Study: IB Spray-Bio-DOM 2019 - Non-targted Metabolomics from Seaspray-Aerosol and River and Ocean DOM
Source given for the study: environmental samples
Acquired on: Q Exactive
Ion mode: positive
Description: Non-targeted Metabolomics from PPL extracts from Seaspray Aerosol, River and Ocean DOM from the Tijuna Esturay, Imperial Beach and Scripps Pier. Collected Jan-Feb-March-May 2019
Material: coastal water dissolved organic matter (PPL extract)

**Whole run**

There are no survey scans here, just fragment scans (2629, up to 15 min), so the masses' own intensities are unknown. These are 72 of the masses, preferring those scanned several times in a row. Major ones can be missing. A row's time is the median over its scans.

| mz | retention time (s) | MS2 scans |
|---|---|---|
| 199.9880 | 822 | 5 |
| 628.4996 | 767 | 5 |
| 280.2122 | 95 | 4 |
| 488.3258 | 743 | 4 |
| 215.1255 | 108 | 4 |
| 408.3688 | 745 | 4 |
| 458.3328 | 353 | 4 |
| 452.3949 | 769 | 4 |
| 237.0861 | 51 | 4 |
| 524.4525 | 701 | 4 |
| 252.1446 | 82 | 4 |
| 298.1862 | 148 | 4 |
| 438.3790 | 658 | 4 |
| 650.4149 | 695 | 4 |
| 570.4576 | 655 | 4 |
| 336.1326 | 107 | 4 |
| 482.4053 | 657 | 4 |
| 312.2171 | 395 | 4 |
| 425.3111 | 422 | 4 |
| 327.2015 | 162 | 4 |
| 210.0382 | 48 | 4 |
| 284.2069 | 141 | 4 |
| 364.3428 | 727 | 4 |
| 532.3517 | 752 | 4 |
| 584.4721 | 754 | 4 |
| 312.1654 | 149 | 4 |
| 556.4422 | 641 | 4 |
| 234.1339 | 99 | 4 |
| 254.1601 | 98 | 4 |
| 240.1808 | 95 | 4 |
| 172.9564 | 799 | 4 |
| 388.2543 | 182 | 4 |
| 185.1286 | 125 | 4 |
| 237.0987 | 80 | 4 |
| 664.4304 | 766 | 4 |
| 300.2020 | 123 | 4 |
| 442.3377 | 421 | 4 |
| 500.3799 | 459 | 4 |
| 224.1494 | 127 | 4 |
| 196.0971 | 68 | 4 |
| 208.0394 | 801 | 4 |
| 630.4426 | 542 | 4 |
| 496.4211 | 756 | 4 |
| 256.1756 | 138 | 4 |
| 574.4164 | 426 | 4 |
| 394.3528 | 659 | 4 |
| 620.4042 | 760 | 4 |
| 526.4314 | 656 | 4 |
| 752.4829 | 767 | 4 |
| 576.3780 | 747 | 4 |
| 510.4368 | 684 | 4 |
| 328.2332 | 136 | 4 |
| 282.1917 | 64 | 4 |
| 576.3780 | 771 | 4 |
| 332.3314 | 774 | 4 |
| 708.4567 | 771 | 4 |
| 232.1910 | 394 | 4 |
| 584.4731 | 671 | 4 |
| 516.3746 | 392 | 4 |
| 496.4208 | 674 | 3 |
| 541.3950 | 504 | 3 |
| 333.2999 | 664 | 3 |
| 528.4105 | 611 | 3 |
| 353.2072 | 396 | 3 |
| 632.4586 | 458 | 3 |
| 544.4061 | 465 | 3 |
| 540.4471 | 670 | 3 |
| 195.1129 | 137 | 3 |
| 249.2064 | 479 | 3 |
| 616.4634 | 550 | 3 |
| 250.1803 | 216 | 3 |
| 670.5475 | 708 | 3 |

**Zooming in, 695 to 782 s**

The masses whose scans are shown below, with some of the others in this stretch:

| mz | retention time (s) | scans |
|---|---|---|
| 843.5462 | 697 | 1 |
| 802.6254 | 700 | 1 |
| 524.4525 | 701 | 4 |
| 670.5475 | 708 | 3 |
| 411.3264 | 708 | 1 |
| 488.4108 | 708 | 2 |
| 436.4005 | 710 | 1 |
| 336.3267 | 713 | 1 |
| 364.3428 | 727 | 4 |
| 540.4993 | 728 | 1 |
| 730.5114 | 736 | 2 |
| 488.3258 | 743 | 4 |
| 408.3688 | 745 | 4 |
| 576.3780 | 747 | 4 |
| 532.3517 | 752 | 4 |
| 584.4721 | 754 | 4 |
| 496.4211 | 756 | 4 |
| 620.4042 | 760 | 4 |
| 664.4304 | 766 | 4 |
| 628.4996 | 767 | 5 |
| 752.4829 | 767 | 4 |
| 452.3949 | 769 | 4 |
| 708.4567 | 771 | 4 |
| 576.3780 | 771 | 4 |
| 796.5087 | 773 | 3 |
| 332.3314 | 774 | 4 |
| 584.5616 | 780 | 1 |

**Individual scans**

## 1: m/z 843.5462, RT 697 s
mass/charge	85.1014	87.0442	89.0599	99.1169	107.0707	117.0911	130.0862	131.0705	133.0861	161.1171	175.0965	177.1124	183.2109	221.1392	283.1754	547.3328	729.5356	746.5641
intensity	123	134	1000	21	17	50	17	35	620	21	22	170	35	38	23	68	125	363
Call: By mass alone: 89.0599 C4H9O2+, 87.0442 C4H7O2+, 85.1014 C6H13+.

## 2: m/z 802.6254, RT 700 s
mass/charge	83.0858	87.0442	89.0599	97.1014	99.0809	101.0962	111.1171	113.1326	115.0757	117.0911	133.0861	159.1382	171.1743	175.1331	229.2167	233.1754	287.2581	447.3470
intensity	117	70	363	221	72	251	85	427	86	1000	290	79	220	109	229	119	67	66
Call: Ion C41H88NO13+, likely [M+NH4]+ of C41H84O13; structure open. (p = 0.90). Likely class: Organooxygen compounds.
Assigned peaks: m/z 83.0858 C6H11+; m/z 87.0442 C4H7O2+; m/z 89.0599 C4H9O2+; m/z 97.1014 C7H13+; m/z 99.0809 C6H11O+; m/z 101.0962 C6H13O+; m/z 111.1171 C8H15+; m/z 113.1326 C8H17+; m/z 115.0757 C6H11O2+; m/z 117.0911 C6H13O2+; m/z 159.1382 C9H19O2+; m/z 171.1743 C11H23O+; m/z 175.1331 C9H19O3+; m/z 229.2167 C14H29O2+; m/z 233.1754 C12H25O4+; m/z 287.2581 C17H35O3+
Candidates for C41H84O13 [M+NH4]+, with the chance of each: 10% CCCCCCCCOCC(C)OCC(C)OCC(C)OCC(C)OCC(C)OCC(C)OCC(C)OCC(C)OCC(C)OCCOCCOCCO (in silico); 90% something else

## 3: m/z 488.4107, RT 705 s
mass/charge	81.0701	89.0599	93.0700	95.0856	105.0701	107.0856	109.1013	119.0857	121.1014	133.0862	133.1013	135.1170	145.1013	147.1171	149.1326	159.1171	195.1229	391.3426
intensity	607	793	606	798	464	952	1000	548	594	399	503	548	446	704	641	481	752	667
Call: Ion C31H54NO3+, likely [M+NH4]+ of C31H50O3; structure open. (p = 0.91). Likely class: Prenol lipids.
Assigned peaks: m/z 81.0701 C6H9+; m/z 93.0700 C7H9+; m/z 95.0856 C7H11+; m/z 105.0701 C8H9+; m/z 107.0856 C8H11+; m/z 109.1013 C8H13+; m/z 119.0857 C9H11+; m/z 121.1014 C9H13+; m/z 135.1170 C10H15+; m/z 145.1013 C11H13+; m/z 147.1171 C11H15+; m/z 149.1326 C11H17+; m/z 159.1171 C12H15+

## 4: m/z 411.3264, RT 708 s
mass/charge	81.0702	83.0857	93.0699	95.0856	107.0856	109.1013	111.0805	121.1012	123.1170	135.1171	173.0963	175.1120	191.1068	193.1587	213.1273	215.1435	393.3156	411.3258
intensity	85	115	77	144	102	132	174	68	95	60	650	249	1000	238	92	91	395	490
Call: Composition C28H43O2+; not identified further. (p = 1.00). Likely class: Steroids and steroid derivatives.
Assigned peaks: m/z 81.0702 C6H9+; m/z 83.0857 C6H11+; m/z 93.0699 C7H9+; m/z 95.0856 C7H11+; m/z 107.0856 C8H11+; m/z 109.1013 C8H13+; m/z 111.0805 C7H11O+; m/z 121.1012 C9H13+; m/z 123.1170 C9H15+; m/z 135.1171 C10H15+; m/z 173.0963 C12H13O+; m/z 175.1120 C12H15O+; m/z 191.1068 C12H15O2+; m/z 193.1587 C13H21O+; m/z 213.1273 C15H17O+; m/z 215.1435 C15H19O+; m/z 393.3156 C28H41O+; m/z 411.3258 precursor
Candidates, with the chance of each: 10% C=C(CCC(C)C1CCC2C3=C(CCC21C)C1(C)CCC(O)CC1=CC3=O)C(C)C as [M+H]+ (in silico); 4% Ergosterol peroxide, CC(C)C(C)C=CC(C)C1CCC2C1(C)CCC1C23C=CC2(CC(O)CCC12C)OO3 as [M+H-H2O]+; 86% something else

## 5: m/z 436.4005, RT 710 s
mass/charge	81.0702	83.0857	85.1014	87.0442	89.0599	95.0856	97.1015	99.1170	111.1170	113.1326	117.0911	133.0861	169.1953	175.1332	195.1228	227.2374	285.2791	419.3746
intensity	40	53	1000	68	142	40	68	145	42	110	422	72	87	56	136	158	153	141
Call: Ion C24H54NO5+, likely [M+NH4]+ of C24H50O5; structure open. (p = 0.95). Likely class: Organooxygen compounds.
Assigned peaks: m/z 83.0857 C6H11+; m/z 85.1014 C6H13+; m/z 87.0442 C4H7O2+; m/z 95.0856 C7H11+; m/z 97.1015 C7H13+; m/z 99.1170 C7H15+; m/z 111.1170 C8H15+; m/z 113.1326 C8H17+; m/z 117.0911 C6H13O2+; m/z 169.1953 C12H25+; m/z 175.1332 C9H19O3+; m/z 195.1228 C8H19O5+; m/z 227.2374 C15H31O+; m/z 419.3746 C24H51O5+
Candidates for C24H50O5 [M+NH4]+, with the chance of each: 43% 2-[2-[2-(2-hexadecoxyethoxy)ethoxy]ethoxy]ethanol, CCCCCCCCCCCCCCCCOCCOCCOCCOCCO; 8% CCCCCCCCCCCCOCC(C)OCC(C)OCC(C)OCC(C)O; 3% CCCCCCCCCCCCCCCOCC(C)OCCOCCOCCO (in silico); 46% something else

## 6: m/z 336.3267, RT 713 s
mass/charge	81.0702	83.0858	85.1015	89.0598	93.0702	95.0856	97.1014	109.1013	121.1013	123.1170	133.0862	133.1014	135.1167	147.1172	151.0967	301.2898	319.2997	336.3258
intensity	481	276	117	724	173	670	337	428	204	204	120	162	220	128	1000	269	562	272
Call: Best ion formula, uncertain: C22H42NO+. (p = 0.87).
Assigned peaks: m/z 81.0702 C6H9+; m/z 83.0858 C6H11+; m/z 85.1015 C6H13+; m/z 93.0702 C7H9+; m/z 95.0856 C7H11+; m/z 97.1014 C7H13+; m/z 109.1013 C8H13+; m/z 121.1013 C9H13+; m/z 123.1170 C9H15+; m/z 135.1167 C10H15+; m/z 147.1172 C11H15+; m/z 301.2898 C22H37+; m/z 319.2997 C22H39O+; m/z 336.3258 precursor

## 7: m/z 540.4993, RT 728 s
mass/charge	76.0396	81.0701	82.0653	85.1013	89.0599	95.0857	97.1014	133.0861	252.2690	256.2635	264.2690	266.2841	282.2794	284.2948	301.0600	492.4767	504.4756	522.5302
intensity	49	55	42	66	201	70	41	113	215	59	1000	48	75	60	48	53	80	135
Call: Composition C33H66NO4+; not identified further. (p = 1.00).
Assigned peaks: m/z 76.0396 C2H6NO2+; m/z 81.0701 C6H9+; m/z 82.0653 C5H8N+; m/z 85.1013 C6H13+; m/z 95.0857 C7H11+; m/z 97.1014 C7H13+; m/z 252.2690 C17H34N+; m/z 256.2635 C16H34NO+; m/z 264.2690 C18H34N+; m/z 266.2841 C18H36N+; m/z 282.2794 C18H36NO+; m/z 284.2948 C18H38NO+; m/z 492.4767 C32H62NO2+

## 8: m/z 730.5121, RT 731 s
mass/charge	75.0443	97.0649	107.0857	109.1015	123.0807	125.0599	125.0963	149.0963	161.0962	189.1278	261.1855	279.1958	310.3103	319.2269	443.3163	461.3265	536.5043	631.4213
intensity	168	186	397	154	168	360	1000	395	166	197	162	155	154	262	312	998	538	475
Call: Composition C39H72NO11+; not identified further. (p = 0.97).
Assigned peaks: m/z 75.0443 C3H7O2+; m/z 97.0649 C6H9O+; m/z 107.0857 C8H11+; m/z 109.1015 C8H13+; m/z 123.0807 C8H11O+; m/z 125.0599 C7H9O2+; m/z 125.0963 C8H13O+; m/z 149.0963 C10H13O+; m/z 161.0962 C11H13O+; m/z 189.1278 C13H17O+; m/z 261.1855 C17H25O2+; m/z 279.1958 C17H27O3+; m/z 310.3103 C20H40NO+; m/z 319.2269 C20H31O3+; m/z 536.5043 C34H66NO3+; m/z 631.4213 C37H59O8+

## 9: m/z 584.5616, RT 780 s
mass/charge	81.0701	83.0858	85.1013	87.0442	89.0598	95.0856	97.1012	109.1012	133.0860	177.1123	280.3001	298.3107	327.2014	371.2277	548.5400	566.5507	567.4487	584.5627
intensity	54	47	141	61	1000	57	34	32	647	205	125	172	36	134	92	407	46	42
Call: Ion C36H74NO4+, likely [M+H]+ of C36H73NO4; structure open. (p = 0.98). Likely class: Sphingolipids.
Assigned peaks: m/z 81.0701 C6H9+; m/z 83.0858 C6H11+; m/z 85.1013 C6H13+; m/z 87.0442 C4H7O2+; m/z 95.0856 C7H11+; m/z 280.3001 C19H38N+; m/z 298.3107 C19H40NO+; m/z 548.5400 C36H70NO2+; m/z 566.5507 C36H72NO3+; m/z 584.5627 precursor

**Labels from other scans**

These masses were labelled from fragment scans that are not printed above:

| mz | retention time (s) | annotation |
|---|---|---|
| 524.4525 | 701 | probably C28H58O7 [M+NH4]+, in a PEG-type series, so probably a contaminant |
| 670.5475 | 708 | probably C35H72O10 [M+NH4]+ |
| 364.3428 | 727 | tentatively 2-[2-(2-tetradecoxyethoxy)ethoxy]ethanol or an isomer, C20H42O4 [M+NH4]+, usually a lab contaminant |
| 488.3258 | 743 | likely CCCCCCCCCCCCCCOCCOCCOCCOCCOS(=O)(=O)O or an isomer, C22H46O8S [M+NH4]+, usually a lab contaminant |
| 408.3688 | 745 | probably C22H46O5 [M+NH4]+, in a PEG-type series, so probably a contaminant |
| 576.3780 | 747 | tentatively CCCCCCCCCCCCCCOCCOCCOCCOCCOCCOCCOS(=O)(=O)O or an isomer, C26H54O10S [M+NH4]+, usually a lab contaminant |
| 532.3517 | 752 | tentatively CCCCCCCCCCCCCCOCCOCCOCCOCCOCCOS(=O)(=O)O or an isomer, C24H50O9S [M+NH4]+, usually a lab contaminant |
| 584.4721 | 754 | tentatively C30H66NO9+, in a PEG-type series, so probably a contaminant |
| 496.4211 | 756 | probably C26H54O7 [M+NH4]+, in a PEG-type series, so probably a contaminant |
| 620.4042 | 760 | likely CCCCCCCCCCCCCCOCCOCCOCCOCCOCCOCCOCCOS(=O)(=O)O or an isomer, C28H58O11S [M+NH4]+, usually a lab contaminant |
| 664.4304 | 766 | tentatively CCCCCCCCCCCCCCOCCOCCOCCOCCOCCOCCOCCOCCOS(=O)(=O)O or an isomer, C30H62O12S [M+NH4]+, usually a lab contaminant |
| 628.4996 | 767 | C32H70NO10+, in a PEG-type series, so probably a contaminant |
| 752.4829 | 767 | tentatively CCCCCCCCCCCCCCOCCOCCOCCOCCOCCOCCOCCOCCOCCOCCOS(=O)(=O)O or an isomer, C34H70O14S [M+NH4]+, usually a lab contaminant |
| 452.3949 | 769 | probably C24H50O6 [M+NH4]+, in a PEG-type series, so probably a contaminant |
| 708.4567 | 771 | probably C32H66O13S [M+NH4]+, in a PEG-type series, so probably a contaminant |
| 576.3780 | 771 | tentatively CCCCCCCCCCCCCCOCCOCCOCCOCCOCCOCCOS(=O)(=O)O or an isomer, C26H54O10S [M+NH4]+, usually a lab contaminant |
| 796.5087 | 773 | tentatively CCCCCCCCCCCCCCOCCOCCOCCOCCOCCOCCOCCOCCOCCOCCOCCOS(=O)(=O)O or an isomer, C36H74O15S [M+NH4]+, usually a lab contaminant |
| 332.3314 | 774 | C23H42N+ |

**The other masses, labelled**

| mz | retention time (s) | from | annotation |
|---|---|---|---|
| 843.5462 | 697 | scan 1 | unknown |
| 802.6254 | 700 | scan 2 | probably C41H84O13 [M+NH4]+ |
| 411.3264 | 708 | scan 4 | C28H43O2+ |
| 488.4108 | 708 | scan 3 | probably C31H50O3 [M+NH4]+ |
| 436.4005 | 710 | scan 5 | probably C24H50O5 [M+NH4]+, in a PEG-type series, so probably a contaminant |
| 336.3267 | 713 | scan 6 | tentatively C22H42NO+ |
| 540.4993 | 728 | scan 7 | C33H66NO4+ |
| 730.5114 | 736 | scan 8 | C39H72NO11+ |
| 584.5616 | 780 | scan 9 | probably C36H73NO4 [M+H]+ |